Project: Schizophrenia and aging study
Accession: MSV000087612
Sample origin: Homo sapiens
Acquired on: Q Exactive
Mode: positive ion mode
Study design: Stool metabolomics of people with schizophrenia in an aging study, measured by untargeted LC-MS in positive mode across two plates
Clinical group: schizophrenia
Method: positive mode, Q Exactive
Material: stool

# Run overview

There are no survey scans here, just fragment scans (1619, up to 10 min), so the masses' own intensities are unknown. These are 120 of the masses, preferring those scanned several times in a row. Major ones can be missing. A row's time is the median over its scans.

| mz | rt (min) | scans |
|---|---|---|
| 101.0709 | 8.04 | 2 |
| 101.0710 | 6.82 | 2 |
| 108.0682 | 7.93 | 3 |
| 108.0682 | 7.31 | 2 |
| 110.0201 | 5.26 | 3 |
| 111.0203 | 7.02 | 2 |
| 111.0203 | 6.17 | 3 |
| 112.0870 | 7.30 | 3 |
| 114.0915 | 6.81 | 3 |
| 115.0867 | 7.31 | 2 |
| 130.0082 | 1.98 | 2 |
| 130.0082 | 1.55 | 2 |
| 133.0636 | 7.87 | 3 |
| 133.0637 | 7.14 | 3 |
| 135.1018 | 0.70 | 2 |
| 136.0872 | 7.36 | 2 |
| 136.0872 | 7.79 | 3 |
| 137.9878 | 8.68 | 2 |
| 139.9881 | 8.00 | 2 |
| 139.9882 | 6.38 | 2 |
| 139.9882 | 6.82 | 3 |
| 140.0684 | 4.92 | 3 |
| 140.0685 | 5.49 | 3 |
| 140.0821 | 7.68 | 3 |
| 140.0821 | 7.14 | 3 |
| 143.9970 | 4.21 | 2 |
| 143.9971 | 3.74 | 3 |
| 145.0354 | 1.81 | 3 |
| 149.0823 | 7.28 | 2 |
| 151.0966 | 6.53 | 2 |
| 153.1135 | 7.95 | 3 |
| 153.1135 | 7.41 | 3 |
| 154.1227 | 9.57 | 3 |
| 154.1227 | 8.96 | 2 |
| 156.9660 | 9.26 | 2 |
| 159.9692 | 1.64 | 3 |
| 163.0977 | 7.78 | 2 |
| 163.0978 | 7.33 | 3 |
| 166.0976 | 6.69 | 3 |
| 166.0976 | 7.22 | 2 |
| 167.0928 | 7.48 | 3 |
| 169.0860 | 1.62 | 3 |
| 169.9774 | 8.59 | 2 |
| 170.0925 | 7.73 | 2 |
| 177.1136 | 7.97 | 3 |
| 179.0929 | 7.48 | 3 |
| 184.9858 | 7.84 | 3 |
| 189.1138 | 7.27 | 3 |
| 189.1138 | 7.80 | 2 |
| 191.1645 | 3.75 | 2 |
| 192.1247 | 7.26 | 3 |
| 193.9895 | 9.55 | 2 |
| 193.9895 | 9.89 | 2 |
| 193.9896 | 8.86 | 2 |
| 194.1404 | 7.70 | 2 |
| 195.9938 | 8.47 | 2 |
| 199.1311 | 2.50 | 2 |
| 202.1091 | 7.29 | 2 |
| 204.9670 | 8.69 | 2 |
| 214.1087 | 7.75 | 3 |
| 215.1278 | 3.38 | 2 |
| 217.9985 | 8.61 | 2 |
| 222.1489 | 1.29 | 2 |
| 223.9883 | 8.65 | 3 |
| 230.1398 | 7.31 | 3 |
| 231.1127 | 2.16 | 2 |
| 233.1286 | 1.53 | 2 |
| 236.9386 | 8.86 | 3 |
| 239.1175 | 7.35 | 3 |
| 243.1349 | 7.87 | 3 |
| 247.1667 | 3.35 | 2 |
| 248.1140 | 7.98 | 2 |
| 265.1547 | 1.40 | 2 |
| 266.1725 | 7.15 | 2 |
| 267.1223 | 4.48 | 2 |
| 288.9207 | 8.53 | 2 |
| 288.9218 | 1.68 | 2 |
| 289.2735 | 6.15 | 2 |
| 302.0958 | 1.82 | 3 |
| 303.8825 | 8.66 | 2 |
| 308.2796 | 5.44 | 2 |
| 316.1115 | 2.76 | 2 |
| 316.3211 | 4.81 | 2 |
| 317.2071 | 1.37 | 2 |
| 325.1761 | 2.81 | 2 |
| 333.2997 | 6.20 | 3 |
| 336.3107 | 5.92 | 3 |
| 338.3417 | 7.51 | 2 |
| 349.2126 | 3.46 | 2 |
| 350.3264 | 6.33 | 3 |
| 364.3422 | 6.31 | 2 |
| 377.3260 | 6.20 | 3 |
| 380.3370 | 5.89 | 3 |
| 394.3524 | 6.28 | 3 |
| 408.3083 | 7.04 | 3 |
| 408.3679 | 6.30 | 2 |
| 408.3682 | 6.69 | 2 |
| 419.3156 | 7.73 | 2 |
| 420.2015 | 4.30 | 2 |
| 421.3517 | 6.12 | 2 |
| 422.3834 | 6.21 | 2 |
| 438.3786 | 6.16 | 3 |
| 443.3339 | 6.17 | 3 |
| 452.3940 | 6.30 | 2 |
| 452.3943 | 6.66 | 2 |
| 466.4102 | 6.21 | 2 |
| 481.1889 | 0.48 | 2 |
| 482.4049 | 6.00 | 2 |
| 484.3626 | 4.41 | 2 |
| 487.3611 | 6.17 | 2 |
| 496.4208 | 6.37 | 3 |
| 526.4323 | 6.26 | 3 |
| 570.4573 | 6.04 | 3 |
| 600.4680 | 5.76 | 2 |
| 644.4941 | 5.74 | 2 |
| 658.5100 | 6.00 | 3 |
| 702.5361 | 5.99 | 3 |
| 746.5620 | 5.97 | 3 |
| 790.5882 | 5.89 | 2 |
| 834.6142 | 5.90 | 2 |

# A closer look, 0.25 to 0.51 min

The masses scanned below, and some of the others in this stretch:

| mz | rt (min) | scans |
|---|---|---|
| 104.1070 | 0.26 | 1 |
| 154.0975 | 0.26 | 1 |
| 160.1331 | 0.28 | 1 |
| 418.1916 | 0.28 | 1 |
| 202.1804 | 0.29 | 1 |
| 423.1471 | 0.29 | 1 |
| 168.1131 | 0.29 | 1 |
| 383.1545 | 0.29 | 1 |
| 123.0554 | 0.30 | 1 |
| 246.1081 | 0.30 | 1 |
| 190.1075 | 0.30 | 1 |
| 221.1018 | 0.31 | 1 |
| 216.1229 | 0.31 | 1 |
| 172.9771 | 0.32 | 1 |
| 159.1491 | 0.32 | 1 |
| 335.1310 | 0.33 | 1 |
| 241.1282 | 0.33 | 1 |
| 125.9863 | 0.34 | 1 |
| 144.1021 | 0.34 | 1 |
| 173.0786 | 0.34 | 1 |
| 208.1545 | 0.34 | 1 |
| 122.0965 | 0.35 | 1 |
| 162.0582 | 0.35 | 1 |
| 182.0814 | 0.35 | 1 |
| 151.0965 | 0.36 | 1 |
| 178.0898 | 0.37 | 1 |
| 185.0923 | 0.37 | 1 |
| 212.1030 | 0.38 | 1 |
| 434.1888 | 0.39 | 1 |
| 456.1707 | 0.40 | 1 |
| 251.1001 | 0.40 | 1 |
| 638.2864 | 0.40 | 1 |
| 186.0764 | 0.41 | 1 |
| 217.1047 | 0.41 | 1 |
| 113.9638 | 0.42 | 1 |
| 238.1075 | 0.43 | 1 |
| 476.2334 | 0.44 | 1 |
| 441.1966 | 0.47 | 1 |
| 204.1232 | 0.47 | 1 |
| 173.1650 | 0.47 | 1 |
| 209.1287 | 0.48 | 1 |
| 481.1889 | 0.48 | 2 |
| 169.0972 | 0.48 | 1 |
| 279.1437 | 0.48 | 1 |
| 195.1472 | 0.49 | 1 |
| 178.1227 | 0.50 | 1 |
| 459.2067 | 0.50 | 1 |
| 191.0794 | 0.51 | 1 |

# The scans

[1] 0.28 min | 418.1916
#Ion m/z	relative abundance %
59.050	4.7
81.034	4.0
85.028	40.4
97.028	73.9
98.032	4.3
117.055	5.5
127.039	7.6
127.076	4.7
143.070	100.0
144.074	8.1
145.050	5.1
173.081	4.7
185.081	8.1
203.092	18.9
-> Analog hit: Palatinose | OCC1OC(OCC2OC(O)(CO)C(O)C2O)C(O)C(O)C1O | [M+NH4]+ | delta +58.0419 | +C3H6O. Likely C15H28O12, observed as [M+NH4]+. The scaffold is a hypothesis.
Assigned peaks: m/z 203.092 C9H15O5+; m/z 185.081 C9H13O4+; m/z 173.081 C8H13O4+; m/z 145.050 C6H9O4+; m/z 143.070 C7H11O3+; m/z 127.076 C7H11O2+; m/z 127.039 C6H7O3+; m/z 97.028 C5H5O2+; m/z 85.028 C4H5O2+; m/z 81.034 C5H5O+

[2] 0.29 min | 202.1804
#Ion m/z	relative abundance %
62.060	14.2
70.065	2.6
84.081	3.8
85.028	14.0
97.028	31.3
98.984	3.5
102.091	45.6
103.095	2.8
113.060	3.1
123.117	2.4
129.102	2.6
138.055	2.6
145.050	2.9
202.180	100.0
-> The ion is C11H24NO2+. A better scan would help confirm this.
Assigned peaks: m/z 202.180 C11H24NO2+ (precursor); m/z 123.117 C9H15+; m/z 102.091 C5H12NO+ (C6H12O lost); m/z 85.028 C4H5O2+; m/z 84.081 C5H10N+ (C6H14O2 lost); m/z 70.065 C4H8N+ (C7H16O2 lost); m/z 62.060 C2H8NO+ (C9H16O lost)

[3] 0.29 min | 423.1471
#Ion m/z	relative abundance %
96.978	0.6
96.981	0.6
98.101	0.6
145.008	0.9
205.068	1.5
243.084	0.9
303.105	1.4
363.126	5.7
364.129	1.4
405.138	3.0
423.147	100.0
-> Appears at about the same time as scan 1, and together they fit one molecule, C15H28O12, as [M+NH4]+ there and [M+Na]+ here. That would make the ion C15H28NaO12+.
Assigned peaks: m/z 423.147 C15H28NaO12+ (precursor); m/z 405.138 C15H26NaO11+ (H2O lost); m/z 363.126 C13H24NaO10+ (C2H4O2 lost); m/z 303.105 C11H20NaO8+ (C4H8O4 lost); m/z 243.084 C9H16NaO6+ (C6H12O6 lost); m/z 205.068 C6H14NaO6+

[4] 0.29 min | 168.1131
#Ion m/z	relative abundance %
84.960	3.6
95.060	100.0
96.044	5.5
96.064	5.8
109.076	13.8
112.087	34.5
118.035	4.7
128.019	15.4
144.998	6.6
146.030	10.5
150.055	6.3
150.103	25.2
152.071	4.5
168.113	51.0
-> C8H13N3O, [M+H]+, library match (level 2). SMILES CCC(=O)NCCc1c[nH]cn1.
Assigned peaks: m/z 168.113 C8H14N3O+ (precursor); m/z 150.103 C8H12N3+ (H2O lost); m/z 112.087 C5H10N3+ (C3H4O lost); m/z 109.076 C6H9N2+ (C2H5NO lost); m/z 96.044 C5H6NO+ (C3H8N2 lost); m/z 95.060 C5H7N2+ (C3H7NO lost)

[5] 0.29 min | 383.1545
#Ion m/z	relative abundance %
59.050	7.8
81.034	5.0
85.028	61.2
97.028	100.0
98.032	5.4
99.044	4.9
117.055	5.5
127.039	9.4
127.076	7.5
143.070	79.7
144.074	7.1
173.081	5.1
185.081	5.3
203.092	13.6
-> Appears at about the same time as scan 1, and the two masses fit one molecule, C15H28O12, as [M+NH4]+ there and [M+H-H2O]+ here. So this ion is probably C15H27O11+.
Assigned peaks: m/z 203.092 C9H15O5+ (C6H12O6 lost); m/z 185.081 C9H13O4+ (C6H14O7 lost); m/z 173.081 C8H13O4+; m/z 143.070 C7H11O3+; m/z 127.076 C7H11O2+; m/z 127.039 C6H7O3+; m/z 117.055 C5H9O3+; m/z 99.044 C5H7O2+; m/z 97.028 C5H5O2+; m/z 85.028 C4H5O2+; m/z 81.034 C5H5O+; m/z 59.050 C3H7O+

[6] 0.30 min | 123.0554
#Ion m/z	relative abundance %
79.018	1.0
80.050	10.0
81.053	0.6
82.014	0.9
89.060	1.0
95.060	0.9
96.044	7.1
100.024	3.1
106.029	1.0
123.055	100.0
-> Likely Nicotinamide, NC(=O)c1cccnc1 (C6H6N2O, [M+H]+).
Candidates for C6H6N2O [M+H]+, with the chance of each: Nicotinamide, NC(=O)c1cccnc1 0.87; Isonicotinamide, NC(=O)c1ccncc1 0.04; not listed 0.09
Assigned peaks: m/z 123.055 C6H7N2O+ (precursor); m/z 106.029 C6H4NO+ (NH3 lost); m/z 96.044 C5H6NO+ (HCN lost); m/z 95.060 C5H7N2+ (CO lost); m/z 80.050 C5H6N+ (HNCO lost); m/z 79.018 C5H3O+ (CH4N2 lost)

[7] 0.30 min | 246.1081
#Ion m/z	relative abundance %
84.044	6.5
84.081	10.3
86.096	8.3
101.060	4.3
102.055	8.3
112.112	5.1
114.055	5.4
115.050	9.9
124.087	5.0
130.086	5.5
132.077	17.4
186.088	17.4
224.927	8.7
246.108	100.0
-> Tentative composition C9H16N3O5+.
Assigned peaks: m/z 246.108 C9H16N3O5+ (precursor); m/z 186.088 C7H12N3O3+ (C2H4O2 lost); m/z 132.077 C4H10N3O2+ (C5H6O3 lost); m/z 130.086 C6H12NO2+ (C3H4N2O3 lost); m/z 124.087 C6H10N3+ (C3H6O5 lost); m/z 115.050 C4H7N2O2+ (C5H9NO3 lost); m/z 114.055 C5H8NO2+ (C4H8N2O3 lost); m/z 112.112 C7H14N+ (C2H2N2O5 lost); m/z 102.055 C4H8NO2+ (C5H8N2O3 lost); m/z 101.060 C5H9O2+ (C4H7N3O3 lost); m/z 86.096 C5H12N+ (C4H4N2O5 lost); m/z 84.081 C5H10N+ (C4H6N2O5 lost); m/z 84.044 C4H6NO+ (C5H10N2O4 lost)

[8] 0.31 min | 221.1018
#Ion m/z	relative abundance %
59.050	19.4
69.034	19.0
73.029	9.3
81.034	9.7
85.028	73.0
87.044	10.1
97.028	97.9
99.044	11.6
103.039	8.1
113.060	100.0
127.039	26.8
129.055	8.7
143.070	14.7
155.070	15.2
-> The ion is C9H17O6+.
Assigned peaks: m/z 155.070 C8H11O3+; m/z 143.070 C7H11O3+ (C2H6O3 lost); m/z 129.055 C6H9O3+ (C3H8O3 lost); m/z 127.039 C6H7O3+; m/z 113.060 C6H9O2+ (C3H8O4 lost); m/z 103.039 C4H7O3+ (C5H10O3 lost); m/z 99.044 C5H7O2+ (C4H10O4 lost); m/z 97.028 C5H5O2+; m/z 87.044 C4H7O2+ (C5H10O4 lost); m/z 85.028 C4H5O2+ (C5H12O4 lost); m/z 81.034 C5H5O+; m/z 73.029 C3H5O2+ (C6H12O4 lost); m/z 69.034 C4H5O+ (C5H12O5 lost); m/z 59.050 C3H7O+ (C6H10O5 lost)

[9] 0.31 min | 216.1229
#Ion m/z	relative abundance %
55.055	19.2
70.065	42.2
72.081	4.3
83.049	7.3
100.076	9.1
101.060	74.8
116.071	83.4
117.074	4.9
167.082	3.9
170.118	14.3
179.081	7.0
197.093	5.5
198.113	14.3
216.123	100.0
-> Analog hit: 3-hydroxypentanoyl leucine | CCC(O)CC(=O)NC(CC(C)C)C(=O)O | [M+H]+ | delta -16.0313 | -CH4. So [M+H]+ of C10H17NO4. Treat the relationship as a lead only.
Assigned peaks: m/z 216.123 C10H18NO4+ (precursor); m/z 198.113 C10H16NO3+ (H2O lost); m/z 170.118 C9H16NO2+ (CH2O2 lost); m/z 116.071 C5H10NO2+ (C5H8O2 lost); m/z 101.060 C5H9O2+ (C5H9NO2 lost); m/z 100.076 C5H10NO+ (C5H8O3 lost); m/z 83.049 C5H7O+ (C5H11NO3 lost); m/z 70.065 C4H8N+ (C6H10O4 lost); m/z 55.055 C4H7+ (C6H11NO4 lost)

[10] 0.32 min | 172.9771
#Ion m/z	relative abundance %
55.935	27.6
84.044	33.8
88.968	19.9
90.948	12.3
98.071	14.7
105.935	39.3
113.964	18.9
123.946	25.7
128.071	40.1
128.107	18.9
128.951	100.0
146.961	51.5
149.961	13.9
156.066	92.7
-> Reads as inorganic or metal-containing ion. A better scan would help confirm this.

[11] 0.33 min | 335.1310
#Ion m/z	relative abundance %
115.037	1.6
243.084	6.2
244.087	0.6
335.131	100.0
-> Tentative composition C12H24NaO9+.
Candidates for C12H24O9 [M+Na]+, with the chance of each: OCC(O)COC(CO)(CC(O)CO)C1OCC(O)C1O 0.08; OCC(O)COC(CC1CO1)C(O)C(O)C(O)C(O)CO 0.03; not listed 0.89
Assigned peaks: m/z 335.131 C12H24NaO9+ (precursor); m/z 243.084 C9H16NaO6+ (C3H8O3 lost); m/z 115.037 C3H8NaO3+

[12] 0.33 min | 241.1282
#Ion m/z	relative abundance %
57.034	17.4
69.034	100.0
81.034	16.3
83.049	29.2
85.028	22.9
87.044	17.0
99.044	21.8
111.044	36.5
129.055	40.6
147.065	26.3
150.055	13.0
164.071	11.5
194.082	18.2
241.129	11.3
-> C9H21O7+; most likely C9H20O7 as [M+H]+. No structure assigned.
Candidates for C9H20O7 [M+H]+, with the chance of each: 6-(2-hydroxypropoxy)hexane-1,2,3,4,5-pentol, CC(O)COCC(O)C(O)C(O)C(O)CO 0.44; 6-(1-hydroxypropoxy)hexane-1,2,3,4,5-pentol, CCC(O)OCC(O)C(O)C(O)C(O)CO 0.06; CC(CO)OCC(O)C(O)C(O)C(O)CO (in silico) 0.03; not listed 0.47
Assigned peaks: m/z 241.129 C9H21O7+ (precursor); m/z 147.065 C6H11O4+; m/z 129.055 C6H9O3+; m/z 111.044 C6H7O2+; m/z 99.044 C5H7O2+; m/z 87.044 C4H7O2+; m/z 85.028 C4H5O2+; m/z 83.049 C5H7O+; m/z 81.034 C5H5O+; m/z 69.034 C4H5O+; m/z 57.034 C3H5O+

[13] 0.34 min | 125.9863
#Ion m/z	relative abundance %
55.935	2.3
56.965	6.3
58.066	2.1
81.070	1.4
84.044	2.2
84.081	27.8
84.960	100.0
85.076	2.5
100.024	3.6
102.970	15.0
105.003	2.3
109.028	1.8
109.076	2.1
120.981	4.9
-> Reads as inorganic or metal-containing ion.

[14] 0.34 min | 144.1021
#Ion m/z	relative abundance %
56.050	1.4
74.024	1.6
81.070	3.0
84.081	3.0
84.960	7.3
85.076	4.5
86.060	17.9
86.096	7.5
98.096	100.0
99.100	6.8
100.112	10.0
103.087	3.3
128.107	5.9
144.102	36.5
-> The ion is C7H14NO2+.
Assigned peaks: m/z 144.102 C7H14NO2+ (precursor); m/z 100.112 C6H14N+ (CO2 lost); m/z 98.096 C6H12N+ (CH2O2 lost); m/z 86.096 C5H12N+ (C2H2O2 lost); m/z 86.060 C4H8NO+ (C3H6O lost)

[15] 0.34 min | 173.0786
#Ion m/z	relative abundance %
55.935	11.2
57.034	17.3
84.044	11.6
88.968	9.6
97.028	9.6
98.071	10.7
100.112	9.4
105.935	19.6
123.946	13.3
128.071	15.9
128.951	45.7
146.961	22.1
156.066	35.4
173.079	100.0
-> Reads as inorganic or metal-containing ion. A better scan would help confirm this.

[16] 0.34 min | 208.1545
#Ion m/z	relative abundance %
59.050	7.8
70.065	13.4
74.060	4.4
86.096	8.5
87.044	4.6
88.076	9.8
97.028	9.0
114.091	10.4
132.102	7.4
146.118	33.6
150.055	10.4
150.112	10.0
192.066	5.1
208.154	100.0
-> The ion is C9H22NO4+.
Assigned peaks: m/z 208.154 C9H22NO4+ (precursor); m/z 150.112 C6H16NO3+ (C3H6O lost); m/z 146.118 C7H16NO2+ (C2H6O2 lost); m/z 132.102 C6H14NO2+ (C3H8O2 lost); m/z 114.091 C6H12NO+; m/z 97.028 C5H5O2+; m/z 88.076 C4H10NO+ (C5H12O3 lost); m/z 87.044 C4H7O2+; m/z 86.096 C5H12N+ (C4H10O4 lost); m/z 74.060 C3H8NO+ (C6H14O3 lost); m/z 70.065 C4H8N+; m/z 59.050 C3H7O+ (C6H15NO3 lost)

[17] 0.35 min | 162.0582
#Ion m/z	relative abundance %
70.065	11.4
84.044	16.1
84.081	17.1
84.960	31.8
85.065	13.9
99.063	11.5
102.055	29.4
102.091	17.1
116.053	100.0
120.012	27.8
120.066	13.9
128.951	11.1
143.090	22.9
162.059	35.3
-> C6H12NO2S+; most likely C6H11NO2S as [M+H]+. No structure assigned.
Candidates for C6H11NO2S [M+H]+, with the chance of each: 5,5-Dimethyl-1,3-thiazolane-4-carboxylic acid, CC1(C)SCNC1C(=O)O 0.14; CC1(C)NC(C(=O)O)CS1 0.12; not listed 0.74
Assigned peaks: m/z 162.059 C6H12NO2S+ (precursor); m/z 120.012 C3H6NO2S+ (C3H6 lost); m/z 116.053 C5H10NS+ (CH2O2 lost); m/z 102.091 C5H12NO+ (COS lost); m/z 102.055 C4H8NO2+ (C2H4S lost); m/z 85.065 C5H9O+ (CH3NOS lost); m/z 84.081 C5H10N+ (CH2O2S lost); m/z 84.044 C4H6NO+ (C2H6OS lost); m/z 70.065 C4H8N+ (C2H4O2S lost)

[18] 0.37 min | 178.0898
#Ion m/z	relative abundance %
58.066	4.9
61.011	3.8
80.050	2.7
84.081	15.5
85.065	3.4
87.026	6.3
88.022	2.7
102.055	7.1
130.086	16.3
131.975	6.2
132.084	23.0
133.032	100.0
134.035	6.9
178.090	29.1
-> C7H16NO2S+; most likely C7H15NO2S as [M+H]+. No structure assigned.
Candidates for C7H15NO2S [M+H]+, with the chance of each: 2-(dimethylamino)-4-methylsulfanylbutanoic acid, CSCCC(C(=O)O)N(C)C 0.35; 2-(ethylamino)-4-methylsulfanylbutanoic acid, CCNC(CCSC)C(=O)O 0.06; not listed 0.59
Assigned peaks: m/z 178.090 C7H16NO2S+ (precursor); m/z 133.032 C5H9O2S+ (C2H7N lost); m/z 132.084 C6H14NS+ (CH2O2 lost); m/z 130.086 C6H12NO2+ (CH4S lost); m/z 102.055 C4H8NO2+ (C3H8S lost); m/z 87.026 C4H7S+ (C3H9NO2 lost); m/z 84.081 C5H10N+ (C2H6O2S lost); m/z 58.066 C3H8N+ (C4H8O2S lost)

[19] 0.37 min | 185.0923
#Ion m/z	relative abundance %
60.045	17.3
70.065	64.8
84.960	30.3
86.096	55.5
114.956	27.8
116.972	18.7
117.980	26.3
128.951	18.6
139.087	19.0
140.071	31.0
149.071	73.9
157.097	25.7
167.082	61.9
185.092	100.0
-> C8H13N2O3+; most likely C8H12N2O3 as [M+H]+. No structure assigned.
Assigned peaks: m/z 185.092 C8H13N2O3+ (precursor); m/z 167.082 C8H11N2O2+ (H2O lost); m/z 157.097 C7H13N2O2+ (CO lost); m/z 149.071 C8H9N2O+ (2 H2O lost); m/z 140.071 C7H10NO2+ (CH3NO lost); m/z 139.087 C7H11N2O+ (CH2O2 lost); m/z 86.096 C5H12N+ (C3HNO3 lost); m/z 70.065 C4H8N+ (C4H5NO3 lost); m/z 60.045 C2H6NO+ (C6H7NO2 lost)

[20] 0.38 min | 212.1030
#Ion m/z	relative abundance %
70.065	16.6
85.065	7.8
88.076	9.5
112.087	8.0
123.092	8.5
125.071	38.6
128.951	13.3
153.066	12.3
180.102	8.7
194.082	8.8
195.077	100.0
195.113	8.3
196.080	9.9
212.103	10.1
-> C9H14N3O3+; most likely C9H13N3O3 as [M+H]+. No structure assigned.
Assigned peaks: m/z 212.103 C9H14N3O3+ (precursor); m/z 195.077 C9H11N2O3+ (NH3 lost); m/z 153.066 C7H9N2O2+ (C2H5NO lost); m/z 125.071 C6H9N2O+ (C3H5NO2 lost); m/z 123.092 C7H11N2+ (C2H3NO3 lost); m/z 112.087 C5H10N3+ (C4H4O3 lost); m/z 88.076 C4H10NO+ (C5H4N2O2 lost); m/z 85.065 C5H9O+ (C4H5N3O2 lost); m/z 70.065 C4H8N+ (C5H6N2O3 lost)

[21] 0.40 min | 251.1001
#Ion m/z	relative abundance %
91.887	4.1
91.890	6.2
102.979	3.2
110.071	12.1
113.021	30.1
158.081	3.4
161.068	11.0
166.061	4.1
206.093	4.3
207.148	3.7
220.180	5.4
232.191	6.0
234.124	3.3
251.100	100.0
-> Tentative composition C10H16N2NaO4+.

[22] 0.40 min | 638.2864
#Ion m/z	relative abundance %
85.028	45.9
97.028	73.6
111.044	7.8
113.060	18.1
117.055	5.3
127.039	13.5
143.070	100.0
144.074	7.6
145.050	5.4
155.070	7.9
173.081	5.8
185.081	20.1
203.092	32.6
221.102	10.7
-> C24H48NO18+; most likely C24H44O18 as [M+NH4]+. No structure assigned.
Assigned peaks: m/z 221.102 C9H17O6+; m/z 203.092 C9H15O5+; m/z 185.081 C9H13O4+; m/z 173.081 C8H13O4+; m/z 155.070 C8H11O3+; m/z 145.050 C6H9O4+; m/z 143.070 C7H11O3+; m/z 127.039 C6H7O3+; m/z 117.055 C5H9O3+; m/z 113.060 C6H9O2+; m/z 111.044 C6H7O2+; m/z 97.028 C5H5O2+; m/z 85.028 C4H5O2+

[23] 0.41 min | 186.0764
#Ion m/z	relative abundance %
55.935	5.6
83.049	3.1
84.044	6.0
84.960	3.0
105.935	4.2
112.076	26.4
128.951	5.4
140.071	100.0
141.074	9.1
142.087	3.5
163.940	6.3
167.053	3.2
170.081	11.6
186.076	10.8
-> The ion is C8H12NO4+.
Candidates for C8H11NO4 [M+H]+, with the chance of each: 1-(2-oxopropanoyl)pyrrolidine-2-carboxylic acid, CC(=O)C(=O)N1CCCC1C(=O)O 0.23; not listed 0.77
Assigned peaks: m/z 186.076 C8H12NO4+ (precursor); m/z 140.071 C7H10NO2+ (CH2O2 lost); m/z 112.076 C6H10NO+ (C2H2O3 lost); m/z 84.044 C4H6NO+ (C4H6O3 lost)

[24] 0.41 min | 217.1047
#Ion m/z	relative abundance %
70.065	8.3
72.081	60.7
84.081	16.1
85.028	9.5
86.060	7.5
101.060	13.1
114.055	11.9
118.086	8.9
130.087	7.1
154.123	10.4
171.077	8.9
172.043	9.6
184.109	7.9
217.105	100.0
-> Fragments with one fitting formula: 171.077 C7H11N2O3+, 86.060 C4H8NO+, 84.081 C5H10N+, 72.081 C4H10N+, 70.065 C4H8N+. Often a marker: 84.081 (lysine or pipecolate immonium); isomers are possible.

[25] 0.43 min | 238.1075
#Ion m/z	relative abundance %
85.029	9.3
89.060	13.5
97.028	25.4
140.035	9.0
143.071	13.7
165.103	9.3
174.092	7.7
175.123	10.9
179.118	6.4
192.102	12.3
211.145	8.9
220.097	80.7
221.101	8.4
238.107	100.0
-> The ion is C12H16NO4+.
Assigned peaks: m/z 238.107 C12H16NO4+ (precursor); m/z 220.097 C12H14NO3+ (H2O lost); m/z 192.102 C11H14NO2+ (CH2O2 lost); m/z 174.092 C11H12NO+ (CH2O2 + H2O lost); m/z 143.071 C7H11O3+ (C5H5NO lost); m/z 140.035 C6H6NO3+ (C6H10O lost); m/z 97.028 C5H5O2+ (C7H11NO2 lost); m/z 89.060 C4H9O2+ (C8H7NO2 lost); m/z 85.029 C4H5O2+ (C8H11NO2 lost)

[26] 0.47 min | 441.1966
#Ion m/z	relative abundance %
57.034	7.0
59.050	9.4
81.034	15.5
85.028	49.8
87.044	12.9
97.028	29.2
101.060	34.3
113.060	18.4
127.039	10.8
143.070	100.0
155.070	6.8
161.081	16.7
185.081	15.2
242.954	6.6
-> The ion is C18H33O12+.
Assigned peaks: m/z 185.081 C9H13O4+; m/z 161.081 C7H13O4+; m/z 155.070 C8H11O3+; m/z 143.070 C7H11O3+; m/z 127.039 C6H7O3+; m/z 113.060 C6H9O2+; m/z 101.060 C5H9O2+; m/z 97.028 C5H5O2+; m/z 87.044 C4H7O2+; m/z 85.028 C4H5O2+; m/z 81.034 C5H5O+; m/z 59.050 C3H7O+; m/z 57.034 C3H5O+

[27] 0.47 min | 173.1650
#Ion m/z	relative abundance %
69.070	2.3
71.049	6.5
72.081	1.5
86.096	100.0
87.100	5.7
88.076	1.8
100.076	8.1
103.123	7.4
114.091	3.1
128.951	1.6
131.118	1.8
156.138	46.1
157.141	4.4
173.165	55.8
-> C9H21N2O+; most likely C9H20N2O as [M+H]+. No structure assigned. Class: Carboximidic acids and derivatives.
Candidates for C9H20N2O [M+H]+, with the chance of each: N-(5-aminopentyl)butanamide, CCCC(=O)NCCCCCN (in silico) 0.11; N-(5-aminopentyl)-2-methylpropanamide, CC(C)C(=O)NCCCCCN 0.05; not listed 0.84
Assigned peaks: m/z 173.165 C9H21N2O+ (precursor); m/z 156.138 C9H18NO+ (NH3 lost); m/z 103.123 C5H15N2+ (C4H6O lost); m/z 100.076 C5H10NO+ (C4H11N lost); m/z 86.096 C5H12N+ (C4H9NO lost); m/z 71.049 C4H7O+ (C5H14N2 lost)

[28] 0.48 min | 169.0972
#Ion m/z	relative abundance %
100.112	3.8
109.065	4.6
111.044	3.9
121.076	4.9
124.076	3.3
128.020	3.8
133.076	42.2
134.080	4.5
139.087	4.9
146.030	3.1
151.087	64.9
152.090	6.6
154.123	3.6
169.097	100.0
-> C8H13N2O2+; most likely C8H12N2O2 as [M+H]+. No structure assigned.
Candidates for C8H12N2O2 [M+H]+, with the chance of each: 2-[5-(2-hydroxyethyl)pyrazin-2-yl]ethanol, OCCc1cnc(CCO)cn1 0.30; 2-[3-(2-hydroxyethyl)pyrazin-2-yl]ethanol, OCCc1nccnc1CCO 0.11; not listed 0.59
Assigned peaks: m/z 169.097 C8H13N2O2+ (precursor); m/z 151.087 C8H11N2O+ (H2O lost); m/z 139.087 C7H11N2O+ (CH2O lost); m/z 133.076 C8H9N2+ (2 H2O lost); m/z 124.076 C7H10NO+ (CH3NO lost); m/z 121.076 C7H9N2+ (CH4O2 lost); m/z 111.044 C6H7O2+ (C2H6N2 lost); m/z 109.065 C7H9O+ (CH4N2O lost)

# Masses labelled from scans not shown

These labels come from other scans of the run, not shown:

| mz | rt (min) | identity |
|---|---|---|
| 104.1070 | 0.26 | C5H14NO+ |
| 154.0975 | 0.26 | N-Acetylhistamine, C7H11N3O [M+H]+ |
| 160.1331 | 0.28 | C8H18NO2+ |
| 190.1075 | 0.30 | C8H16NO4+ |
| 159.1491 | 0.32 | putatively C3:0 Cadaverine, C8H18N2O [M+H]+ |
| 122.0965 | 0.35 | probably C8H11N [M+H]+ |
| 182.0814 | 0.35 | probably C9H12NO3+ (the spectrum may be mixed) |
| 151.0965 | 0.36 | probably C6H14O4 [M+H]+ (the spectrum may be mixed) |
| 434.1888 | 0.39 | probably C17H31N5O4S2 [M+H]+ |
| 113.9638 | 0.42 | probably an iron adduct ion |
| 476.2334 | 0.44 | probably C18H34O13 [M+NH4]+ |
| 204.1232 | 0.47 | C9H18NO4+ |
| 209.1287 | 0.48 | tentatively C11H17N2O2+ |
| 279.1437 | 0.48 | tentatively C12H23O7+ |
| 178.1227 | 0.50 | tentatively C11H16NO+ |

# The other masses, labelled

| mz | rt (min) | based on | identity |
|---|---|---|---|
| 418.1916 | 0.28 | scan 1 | probably C15H28O12 [M+NH4]+ |
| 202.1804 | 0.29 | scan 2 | probably C11H24NO2+ |
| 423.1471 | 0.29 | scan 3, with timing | probably [M+Na]+ of the molecule that gives 418.1916 (C15H28O12) |
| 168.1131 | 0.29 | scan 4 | putatively CCC(=O)NCCc1c[nH]cn1, C8H13N3O [M+H]+ |
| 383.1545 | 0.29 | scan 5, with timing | probably [M+H-H2O]+ of the molecule that gives 418.1916 (C15H28O12) |
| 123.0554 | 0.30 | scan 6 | likely Nicotinamide, C6H6N2O [M+H]+ |
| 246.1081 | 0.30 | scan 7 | tentatively C9H16N3O5+ |
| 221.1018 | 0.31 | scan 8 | C9H17O6+ |
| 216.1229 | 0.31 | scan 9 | probably C10H17NO4 [M+H]+ |
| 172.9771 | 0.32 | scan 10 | probably an inorganic or metal-containing ion |
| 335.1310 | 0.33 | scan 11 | tentatively C12H24NaO9+ |
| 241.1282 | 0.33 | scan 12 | probably C9H20O7 [M+H]+ |
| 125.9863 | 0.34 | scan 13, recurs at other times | probably an inorganic or metal-containing ion (perhaps background, or a peak's tail) |
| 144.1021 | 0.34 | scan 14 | C7H14NO2+ |
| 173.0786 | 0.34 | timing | probably [M+Na]+ of the molecule that gives 151.0965 (C6H14O4) |
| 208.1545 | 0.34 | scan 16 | C9H22NO4+ |
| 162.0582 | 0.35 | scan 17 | probably C6H11NO2S [M+H]+ |
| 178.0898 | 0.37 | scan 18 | probably C7H15NO2S [M+H]+ |
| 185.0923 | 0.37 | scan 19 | probably C8H12N2O3 [M+H]+ |
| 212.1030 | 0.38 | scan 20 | probably C9H13N3O3 [M+H]+ |
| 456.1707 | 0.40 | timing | probably [M+Na]+ of the molecule that gives 434.1888 (C17H31N5O4S2) |
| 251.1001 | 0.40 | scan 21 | tentatively C10H16N2NaO4+ |
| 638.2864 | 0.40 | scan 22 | probably C24H44O18 [M+NH4]+ |
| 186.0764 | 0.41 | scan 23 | C8H12NO4+ |
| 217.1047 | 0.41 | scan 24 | unassigned |
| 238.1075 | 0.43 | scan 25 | C12H16NO4+ |
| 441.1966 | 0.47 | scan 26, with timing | probably [M+H-H2O]+ of the molecule that gives 476.2334 (C18H34O13) |
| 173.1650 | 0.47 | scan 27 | probably C9H20N2O [M+H]+ |
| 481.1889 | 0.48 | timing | probably [M+Na]+ of the molecule that gives 476.2334 (C18H34O13) |
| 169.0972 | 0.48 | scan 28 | probably C8H12N2O2 [M+H]+ |
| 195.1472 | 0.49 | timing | probably [M+Na]+ of the molecule that gives 173.1650 (C9H20N2O) |
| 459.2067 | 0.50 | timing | probably [M+H]+ of the molecule that gives 476.2334 (C18H34O13) |
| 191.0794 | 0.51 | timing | probably [M+Na]+ of the molecule that gives 169.0972 (C8H12N2O2) |

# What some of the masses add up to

- At 0.28 min, 3 masses probably come from one molecule, C15H28O12: 418.1916 [M+NH4]+, 423.1471 [M+Na]+ and 383.1545 [M+H-H2O]+.
- At 0.36 min, 2 masses probably come from one molecule, C6H14O4: 151.0965 [M+H]+ and 173.0786 [M+Na]+.
- At 0.39 min, 2 masses probably come from one molecule, C17H31N5O4S2: 434.1888 [M+H]+ and 456.1707 [M+Na]+.
- At 0.44 min, 4 masses probably come from one molecule, C18H34O13: 476.2334 [M+NH4]+, 459.2067 [M+H]+, 481.1889 [M+Na]+ and 441.1966 [M+H-H2O]+.
- At 0.47 min, 2 masses probably come from one molecule, C9H20N2O: 173.1650 [M+H]+ and 195.1472 [M+Na]+.
- At 0.48 min, 2 masses probably come from one molecule, C8H12N2O2: 169.0972 [M+H]+ and 191.0794 [M+Na]+.